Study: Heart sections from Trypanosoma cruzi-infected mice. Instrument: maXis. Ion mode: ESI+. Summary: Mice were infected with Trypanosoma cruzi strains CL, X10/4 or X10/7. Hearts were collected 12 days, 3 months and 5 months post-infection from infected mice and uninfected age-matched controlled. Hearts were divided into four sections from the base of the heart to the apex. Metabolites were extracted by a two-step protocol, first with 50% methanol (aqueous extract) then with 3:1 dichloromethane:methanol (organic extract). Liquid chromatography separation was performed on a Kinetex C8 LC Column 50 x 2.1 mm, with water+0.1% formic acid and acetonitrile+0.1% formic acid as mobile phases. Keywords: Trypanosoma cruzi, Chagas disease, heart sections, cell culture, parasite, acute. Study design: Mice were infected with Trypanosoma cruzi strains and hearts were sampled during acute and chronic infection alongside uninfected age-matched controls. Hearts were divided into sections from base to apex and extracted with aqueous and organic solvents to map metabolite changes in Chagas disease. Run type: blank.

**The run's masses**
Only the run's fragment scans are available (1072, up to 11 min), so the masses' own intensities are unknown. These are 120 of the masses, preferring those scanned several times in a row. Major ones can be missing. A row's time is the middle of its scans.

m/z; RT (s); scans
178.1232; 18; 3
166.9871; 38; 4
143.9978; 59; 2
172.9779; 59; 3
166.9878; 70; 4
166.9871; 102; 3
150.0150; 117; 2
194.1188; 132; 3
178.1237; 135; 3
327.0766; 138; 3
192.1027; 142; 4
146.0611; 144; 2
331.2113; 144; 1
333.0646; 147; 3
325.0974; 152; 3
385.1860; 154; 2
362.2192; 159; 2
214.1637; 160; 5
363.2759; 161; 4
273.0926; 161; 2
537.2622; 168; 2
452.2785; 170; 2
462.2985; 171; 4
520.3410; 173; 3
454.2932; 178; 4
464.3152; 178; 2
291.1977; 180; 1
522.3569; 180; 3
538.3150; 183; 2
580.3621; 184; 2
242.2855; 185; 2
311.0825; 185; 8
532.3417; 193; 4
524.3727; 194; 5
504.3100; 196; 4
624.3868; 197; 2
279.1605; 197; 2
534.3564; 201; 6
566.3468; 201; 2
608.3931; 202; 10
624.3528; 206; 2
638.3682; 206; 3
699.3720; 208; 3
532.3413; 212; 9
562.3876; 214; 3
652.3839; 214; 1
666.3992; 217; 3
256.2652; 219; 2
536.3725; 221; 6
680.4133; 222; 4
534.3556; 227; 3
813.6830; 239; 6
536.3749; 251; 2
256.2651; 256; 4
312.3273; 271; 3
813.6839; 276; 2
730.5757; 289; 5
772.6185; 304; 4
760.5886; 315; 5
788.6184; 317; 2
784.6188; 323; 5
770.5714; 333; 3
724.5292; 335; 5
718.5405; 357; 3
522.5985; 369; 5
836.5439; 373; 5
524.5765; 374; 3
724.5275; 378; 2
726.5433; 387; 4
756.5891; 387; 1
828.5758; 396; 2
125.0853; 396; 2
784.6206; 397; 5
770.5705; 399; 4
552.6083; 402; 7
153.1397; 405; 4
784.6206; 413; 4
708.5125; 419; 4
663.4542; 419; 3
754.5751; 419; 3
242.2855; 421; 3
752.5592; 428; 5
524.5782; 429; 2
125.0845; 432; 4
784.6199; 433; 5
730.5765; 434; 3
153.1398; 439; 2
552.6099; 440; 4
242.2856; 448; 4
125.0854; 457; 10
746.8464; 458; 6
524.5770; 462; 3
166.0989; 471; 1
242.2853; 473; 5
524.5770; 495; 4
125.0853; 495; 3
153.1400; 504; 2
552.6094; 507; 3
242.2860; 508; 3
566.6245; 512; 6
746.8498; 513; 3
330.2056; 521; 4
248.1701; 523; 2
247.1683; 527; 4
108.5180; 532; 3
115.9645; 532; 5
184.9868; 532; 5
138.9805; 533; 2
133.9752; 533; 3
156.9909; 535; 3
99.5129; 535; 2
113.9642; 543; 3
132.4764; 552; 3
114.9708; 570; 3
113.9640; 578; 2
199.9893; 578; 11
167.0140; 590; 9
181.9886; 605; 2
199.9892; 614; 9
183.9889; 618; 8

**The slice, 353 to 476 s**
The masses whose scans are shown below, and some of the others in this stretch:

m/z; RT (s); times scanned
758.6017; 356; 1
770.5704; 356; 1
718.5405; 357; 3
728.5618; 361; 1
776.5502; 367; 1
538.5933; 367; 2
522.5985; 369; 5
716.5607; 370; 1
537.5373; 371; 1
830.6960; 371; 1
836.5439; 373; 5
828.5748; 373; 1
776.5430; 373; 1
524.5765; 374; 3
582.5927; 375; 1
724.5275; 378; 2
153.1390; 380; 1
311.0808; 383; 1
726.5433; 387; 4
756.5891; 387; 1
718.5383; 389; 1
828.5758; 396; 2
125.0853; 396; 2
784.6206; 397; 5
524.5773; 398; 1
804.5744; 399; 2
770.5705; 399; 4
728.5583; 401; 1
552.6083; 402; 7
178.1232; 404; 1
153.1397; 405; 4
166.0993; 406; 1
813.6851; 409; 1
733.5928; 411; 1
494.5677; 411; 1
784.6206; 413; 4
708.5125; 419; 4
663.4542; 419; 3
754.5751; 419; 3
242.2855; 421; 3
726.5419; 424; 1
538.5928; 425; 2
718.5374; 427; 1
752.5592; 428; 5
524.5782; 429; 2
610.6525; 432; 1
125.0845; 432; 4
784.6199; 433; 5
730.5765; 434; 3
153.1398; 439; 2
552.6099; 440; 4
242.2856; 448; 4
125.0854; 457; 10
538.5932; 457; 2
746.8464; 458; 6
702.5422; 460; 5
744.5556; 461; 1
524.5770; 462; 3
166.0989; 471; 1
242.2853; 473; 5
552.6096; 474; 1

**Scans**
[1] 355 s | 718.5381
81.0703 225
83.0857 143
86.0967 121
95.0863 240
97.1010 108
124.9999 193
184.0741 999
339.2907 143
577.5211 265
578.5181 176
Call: Losses from the precursor: C2H8NO4P to 577.5211. Composition C39H77NO8P+; not identified further. A better scan would help confirm this. (p = 0.92)

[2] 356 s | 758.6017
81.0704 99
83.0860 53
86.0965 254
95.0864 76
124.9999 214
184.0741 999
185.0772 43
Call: Assigned ions: 184.0741 C5H15NO4P+, 124.9999 C2H6O4P+, 86.0965 C5H12N+, 81.0704 C6H9+. Best ion formula, uncertain: C43H85NO7P+.

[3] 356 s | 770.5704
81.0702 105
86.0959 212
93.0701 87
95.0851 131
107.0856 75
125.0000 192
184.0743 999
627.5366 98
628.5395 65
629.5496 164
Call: Fragments: 184.0743 C5H15NO4P+, 86.0959 C5H12N+. Composition C43H81NO8P+; not identified further. (p = 0.99)

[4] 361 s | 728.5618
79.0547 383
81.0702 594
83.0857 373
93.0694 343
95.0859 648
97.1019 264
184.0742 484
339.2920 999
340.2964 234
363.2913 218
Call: Assigned product ions: 339.2920 C21H39O3+, 95.0859 C7H11+, 81.0702 C6H9+. Best ion formula, uncertain: C41H79NO7P+. (p = 0.75)

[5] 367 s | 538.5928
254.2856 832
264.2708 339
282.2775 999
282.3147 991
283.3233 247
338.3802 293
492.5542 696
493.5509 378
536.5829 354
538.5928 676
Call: Losses from the precursor: C2H6O to 492.5542. Best ion formula, uncertain: C36H76NO+. A better scan would help confirm this.

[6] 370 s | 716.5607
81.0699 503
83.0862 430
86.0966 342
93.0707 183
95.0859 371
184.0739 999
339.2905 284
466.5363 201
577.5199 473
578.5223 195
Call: Assigned ions: 577.5199 C37H69O4+, 184.0739 C5H15NO4P+, 95.0859 C7H11+, 86.0966 C5H12N+, 83.0862 C6H11+, 81.0699 C6H9+. Lipid: PC O-32:2 (C40H78NO7P, [M+H]+).

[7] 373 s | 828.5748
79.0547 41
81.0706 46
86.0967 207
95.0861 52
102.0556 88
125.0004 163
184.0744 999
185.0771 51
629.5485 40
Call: Assigned ions: 184.0744 C5H15NO4P+, 125.0004 C2H6O4P+, 102.0556 C4H8NO2+, 86.0967 C5H12N+. Best ion formula, uncertain: C45H83NO10P+.

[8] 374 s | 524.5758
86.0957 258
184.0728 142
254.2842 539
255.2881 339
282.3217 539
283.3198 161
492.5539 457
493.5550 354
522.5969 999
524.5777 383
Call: Losses from the precursor: CH4O to 492.5539. Composition C35H74NO+; not identified further. A better scan would help confirm this.

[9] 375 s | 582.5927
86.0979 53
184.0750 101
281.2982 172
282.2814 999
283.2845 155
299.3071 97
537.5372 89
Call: Assigned ions: 537.5372 C34H69N2O2+, 299.3071 C18H39N2O+, 282.2814 C18H36NO+, 281.2982 C18H37N2+, 86.0979 C5H12N+. Best ion formula, uncertain: C36H76N3O2+. (p = 0.51).
Ranked candidates for C36H72N2O2 [M+NH4]+:
- N-[2-(hexadecanoylamino)ethyl]octadecanamide, CCCCCCCCCCCCCCCCCC(=O)NCCNC(=O)CCCCCCCCCCCCCCC 43%
- something else 57%

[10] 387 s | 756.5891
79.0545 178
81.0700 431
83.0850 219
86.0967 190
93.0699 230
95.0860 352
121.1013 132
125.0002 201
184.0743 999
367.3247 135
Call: Fragments: 184.0743 C5H15NO4P+, 81.0700 C6H9+. Composition C43H83NO7P+; not identified further. (p = 0.96)

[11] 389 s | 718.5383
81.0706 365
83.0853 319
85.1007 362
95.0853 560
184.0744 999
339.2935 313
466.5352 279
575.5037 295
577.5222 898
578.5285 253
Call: Fragments: 577.5222 C37H69O4+, 184.0744 C5H15NO4P+, 95.0853 C7H11+. Composition C39H77NO8P+; not identified further. (p = 0.98)

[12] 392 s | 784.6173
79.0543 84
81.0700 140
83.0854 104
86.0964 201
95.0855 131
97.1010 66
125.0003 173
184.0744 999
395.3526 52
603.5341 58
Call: Best ion formula, uncertain: C45H87NO7P+. (p = 0.74) Class: Glycerophospholipids. A better scan would help confirm this.

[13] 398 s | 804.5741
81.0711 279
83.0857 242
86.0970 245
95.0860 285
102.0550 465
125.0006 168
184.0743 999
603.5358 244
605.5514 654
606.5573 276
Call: Assigned product ions: 605.5514 C39H73O4+, 184.0743 C5H15NO4P+. Best ion formula, uncertain: C43H83NO10P+. (p = 0.54).
Ranked candidates for C43H82NO10P [M+H]+:
- CCCCCCCCC=CCCCCCCCC(=O)OC(COC(=O)CCCCCCCCCCCCCCCCC)COP(=O)(O)OCCNCC(=O)O 15%
- something else 85%

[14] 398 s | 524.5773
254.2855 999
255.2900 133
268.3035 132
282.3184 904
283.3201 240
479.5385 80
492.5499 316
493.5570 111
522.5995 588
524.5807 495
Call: Fragment formulas: 492.5499 C34H70N+, 282.3184 C19H40N+, 268.3035 C18H38N+, 254.2855 C17H36N+. Composition C35H74NO+; not identified further. (p = 0.95)

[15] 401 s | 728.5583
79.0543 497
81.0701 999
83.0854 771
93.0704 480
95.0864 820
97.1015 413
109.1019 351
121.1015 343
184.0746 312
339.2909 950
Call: Assigned product ions: 339.2909 C21H39O3+, 95.0864 C7H11+, 81.0701 C6H9+. Composition C41H79NO7P+; not identified further. (p = 0.96)

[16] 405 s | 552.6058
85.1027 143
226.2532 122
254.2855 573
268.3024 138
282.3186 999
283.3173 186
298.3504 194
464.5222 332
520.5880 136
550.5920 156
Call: Fragments: 282.3186 C19H40N+, 254.2855 C17H36N+. Composition C37H78NO+; not identified further. (p = 0.96)

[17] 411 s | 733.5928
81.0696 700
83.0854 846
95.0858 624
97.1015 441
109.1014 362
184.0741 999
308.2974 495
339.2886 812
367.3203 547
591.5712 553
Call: Small ions: 97.1015 C7H13+, 83.0854 C6H11+.

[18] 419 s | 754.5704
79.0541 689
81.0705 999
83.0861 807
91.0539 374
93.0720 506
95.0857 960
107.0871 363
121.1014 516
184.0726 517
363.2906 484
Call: Composition C43H81NO7P+; not identified further. A better scan would help confirm this. (p = 0.92)

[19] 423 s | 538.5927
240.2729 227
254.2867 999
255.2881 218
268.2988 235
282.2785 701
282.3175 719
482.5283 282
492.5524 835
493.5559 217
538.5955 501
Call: Losses from the precursor: C2H6O to 492.5524, C4H8 to 482.5283. Best ion formula, uncertain: C36H76NO+. A better scan would help confirm this. (p = 0.72)

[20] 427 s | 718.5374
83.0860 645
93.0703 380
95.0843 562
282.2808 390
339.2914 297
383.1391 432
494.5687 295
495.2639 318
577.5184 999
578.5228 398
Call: Composition C39H77NO8P+; not identified further. (p = 0.97)

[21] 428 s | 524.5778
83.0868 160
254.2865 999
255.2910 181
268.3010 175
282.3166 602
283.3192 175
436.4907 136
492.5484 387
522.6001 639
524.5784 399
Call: Fragment formulas: 492.5484 C34H70N+, 436.4907 C30H62N+, 282.3166 C19H40N+, 268.3010 C18H38N+, 254.2865 C17H36N+, 83.0868 C6H11+. Composition C35H74NO+; not identified further. (p = 0.95)

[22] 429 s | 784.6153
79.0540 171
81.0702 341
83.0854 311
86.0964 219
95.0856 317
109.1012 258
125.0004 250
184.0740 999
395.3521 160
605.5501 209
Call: Likely formula C45H86NO7P ([M+H]+, ion C45H87NO7P+). (p = 0.78) Class: Glycerophospholipids.

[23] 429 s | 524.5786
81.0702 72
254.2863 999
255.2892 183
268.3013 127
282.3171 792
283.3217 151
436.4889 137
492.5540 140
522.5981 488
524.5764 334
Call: Losses from the precursor: CH4O to 492.5540. Assigned product ions: 492.5540 C34H70N+, 436.4889 C30H62N+, 282.3171 C19H40N+, 254.2863 C17H36N+. Best ion formula, uncertain: C35H74NO+. (p = 0.58)

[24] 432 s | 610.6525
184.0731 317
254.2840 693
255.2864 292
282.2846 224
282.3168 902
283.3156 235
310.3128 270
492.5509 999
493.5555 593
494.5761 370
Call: Ranked ion formulas (unconfirmed): C40H84NO2+, score 0.59. Under C40H84NO2+: assigned ions: 492.5509 C34H70N+, 282.3168 C19H40N+.

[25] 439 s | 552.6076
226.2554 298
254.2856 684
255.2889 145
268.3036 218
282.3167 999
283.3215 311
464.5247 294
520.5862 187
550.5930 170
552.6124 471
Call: Fragments: 282.3167 C19H40N+, 254.2856 C17H36N+. Composition C37H78NO+; not identified further. (p = 0.96)

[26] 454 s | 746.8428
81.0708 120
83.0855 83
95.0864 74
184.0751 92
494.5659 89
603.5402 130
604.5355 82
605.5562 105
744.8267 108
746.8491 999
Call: Small ions: 95.0864 C7H11+, 83.0855 C6H11+, 81.0708 C6H9+.

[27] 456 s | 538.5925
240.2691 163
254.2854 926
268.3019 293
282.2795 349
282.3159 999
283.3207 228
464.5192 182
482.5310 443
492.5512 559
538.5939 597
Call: Losses from the precursor: C2H6O to 492.5512, C4H8 to 482.5310. Ranked ion formulas (unconfirmed): C36H76NO+, score 0.53. Top candidate: [M+H]+ of C36H75NO. Under C36H76NO+: peaks explained: 282.3159 C19H40N+, 254.2854 C17H36N+.

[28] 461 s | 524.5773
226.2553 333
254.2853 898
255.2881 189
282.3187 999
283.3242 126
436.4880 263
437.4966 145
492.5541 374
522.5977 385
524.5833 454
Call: Assigned product ions: 492.5541 C34H70N+, 282.3187 C19H40N+, 254.2853 C17H36N+. Composition C35H74NO+; not identified further. (p = 0.95)

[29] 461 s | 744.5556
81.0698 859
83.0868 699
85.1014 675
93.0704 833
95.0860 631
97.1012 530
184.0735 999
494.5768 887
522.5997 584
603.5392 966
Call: Fragment formulas: 603.5392 C39H71O4+, 184.0735 C5H15NO4P+, 93.0704 C7H9+, 85.1014 C6H13+, 83.0868 C6H11+, 81.0698 C6H9+. Composition C41H79NO8P+; not identified further. (p = 0.92)

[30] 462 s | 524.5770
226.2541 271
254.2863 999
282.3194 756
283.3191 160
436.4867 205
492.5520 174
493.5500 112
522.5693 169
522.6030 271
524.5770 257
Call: Peaks explained: 492.5520 C34H70N+, 436.4867 C30H62N+, 282.3194 C19H40N+, 254.2863 C17H36N+, 226.2541 C15H32N+. Composition C35H74NO+; not identified further. (p = 0.94)

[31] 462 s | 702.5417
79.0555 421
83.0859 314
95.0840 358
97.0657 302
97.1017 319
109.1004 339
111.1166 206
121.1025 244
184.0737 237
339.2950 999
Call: Peaks explained: 109.1004 C8H13+, 97.1017 C7H13+, 79.0555 C6H7+. Composition C39H77NO7P+; not identified further. (p = 0.98)

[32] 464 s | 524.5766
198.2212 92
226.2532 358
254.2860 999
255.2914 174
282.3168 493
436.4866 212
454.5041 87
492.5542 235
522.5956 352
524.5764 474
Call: Assigned product ions: 492.5542 C34H70N+, 436.4866 C30H62N+, 282.3168 C19H40N+, 254.2860 C17H36N+, 226.2532 C15H32N+, 198.2212 C13H28N+. Composition C35H74NO+; not identified further. (p = 0.94)

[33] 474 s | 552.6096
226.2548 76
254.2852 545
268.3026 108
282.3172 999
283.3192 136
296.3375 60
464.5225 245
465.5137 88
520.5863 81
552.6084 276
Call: Assigned product ions: 464.5225 C32H66N+, 282.3172 C19H40N+, 268.3026 C18H38N+, 254.2852 C17H36N+. Composition C37H78NO+; not identified further. (p = 0.96)

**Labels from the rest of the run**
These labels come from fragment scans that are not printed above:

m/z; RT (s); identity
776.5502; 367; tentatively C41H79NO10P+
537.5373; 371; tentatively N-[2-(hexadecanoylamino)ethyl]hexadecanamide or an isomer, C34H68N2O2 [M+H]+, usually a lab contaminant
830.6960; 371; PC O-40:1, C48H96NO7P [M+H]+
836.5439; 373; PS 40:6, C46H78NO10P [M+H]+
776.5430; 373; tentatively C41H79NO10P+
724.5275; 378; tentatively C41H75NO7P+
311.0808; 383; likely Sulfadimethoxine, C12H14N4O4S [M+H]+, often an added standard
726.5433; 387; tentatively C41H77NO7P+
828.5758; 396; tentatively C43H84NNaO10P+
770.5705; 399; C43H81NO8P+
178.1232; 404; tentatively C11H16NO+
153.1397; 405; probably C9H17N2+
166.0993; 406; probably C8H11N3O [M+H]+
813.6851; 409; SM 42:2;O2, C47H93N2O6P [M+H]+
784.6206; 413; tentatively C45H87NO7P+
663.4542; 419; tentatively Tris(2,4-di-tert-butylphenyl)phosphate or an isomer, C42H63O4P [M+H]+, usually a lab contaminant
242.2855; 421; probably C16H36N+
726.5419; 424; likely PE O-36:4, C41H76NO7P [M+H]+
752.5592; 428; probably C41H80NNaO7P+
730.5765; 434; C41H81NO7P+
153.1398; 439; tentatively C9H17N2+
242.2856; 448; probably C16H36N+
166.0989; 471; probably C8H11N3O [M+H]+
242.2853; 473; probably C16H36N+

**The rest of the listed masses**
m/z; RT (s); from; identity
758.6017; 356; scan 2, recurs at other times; tentatively C43H85NO7P+ (perhaps background, or a peak's tail)
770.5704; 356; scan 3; C43H81NO8P+
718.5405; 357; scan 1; probably C39H77NO8P+
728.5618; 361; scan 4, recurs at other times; tentatively C41H79NO7P+ (perhaps background, or a peak's tail)
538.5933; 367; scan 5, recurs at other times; tentatively C36H76NO+ (perhaps background, or a peak's tail)
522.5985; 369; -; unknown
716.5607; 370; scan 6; PC O-32:2, C40H78NO7P [M+H]+
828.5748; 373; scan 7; tentatively C45H83NO10P+
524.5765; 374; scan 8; probably C35H74NO+
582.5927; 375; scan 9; tentatively C36H76N3O2+
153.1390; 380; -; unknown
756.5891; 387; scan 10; C43H83NO7P+
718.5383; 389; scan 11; C39H77NO8P+
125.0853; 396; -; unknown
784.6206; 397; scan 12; tentatively C45H87NO7P+
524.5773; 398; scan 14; C35H74NO+
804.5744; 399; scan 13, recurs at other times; tentatively C43H83NO10P+ (perhaps background, or a peak's tail)
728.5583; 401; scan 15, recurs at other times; C41H79NO7P+ (perhaps background, or a peak's tail)
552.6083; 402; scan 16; C37H78NO+
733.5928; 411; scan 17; unknown
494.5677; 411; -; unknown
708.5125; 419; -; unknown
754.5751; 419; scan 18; probably C43H81NO7P+
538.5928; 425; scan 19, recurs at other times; tentatively C36H76NO+ (perhaps background, or a peak's tail)
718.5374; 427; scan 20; C39H77NO8P+
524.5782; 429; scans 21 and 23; C35H74NO+
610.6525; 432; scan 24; unknown
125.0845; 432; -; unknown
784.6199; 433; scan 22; probably C45H86NO7P [M+H]+
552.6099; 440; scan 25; C37H78NO+
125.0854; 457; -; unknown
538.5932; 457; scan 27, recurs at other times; unknown (perhaps background, or a peak's tail)
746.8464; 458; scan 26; unknown
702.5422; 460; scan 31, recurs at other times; C39H77NO7P+ (perhaps background, or a peak's tail)
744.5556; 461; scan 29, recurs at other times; C41H79NO8P+ (perhaps background, or a peak's tail)
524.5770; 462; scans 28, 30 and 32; C35H74NO+
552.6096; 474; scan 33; C37H78NO+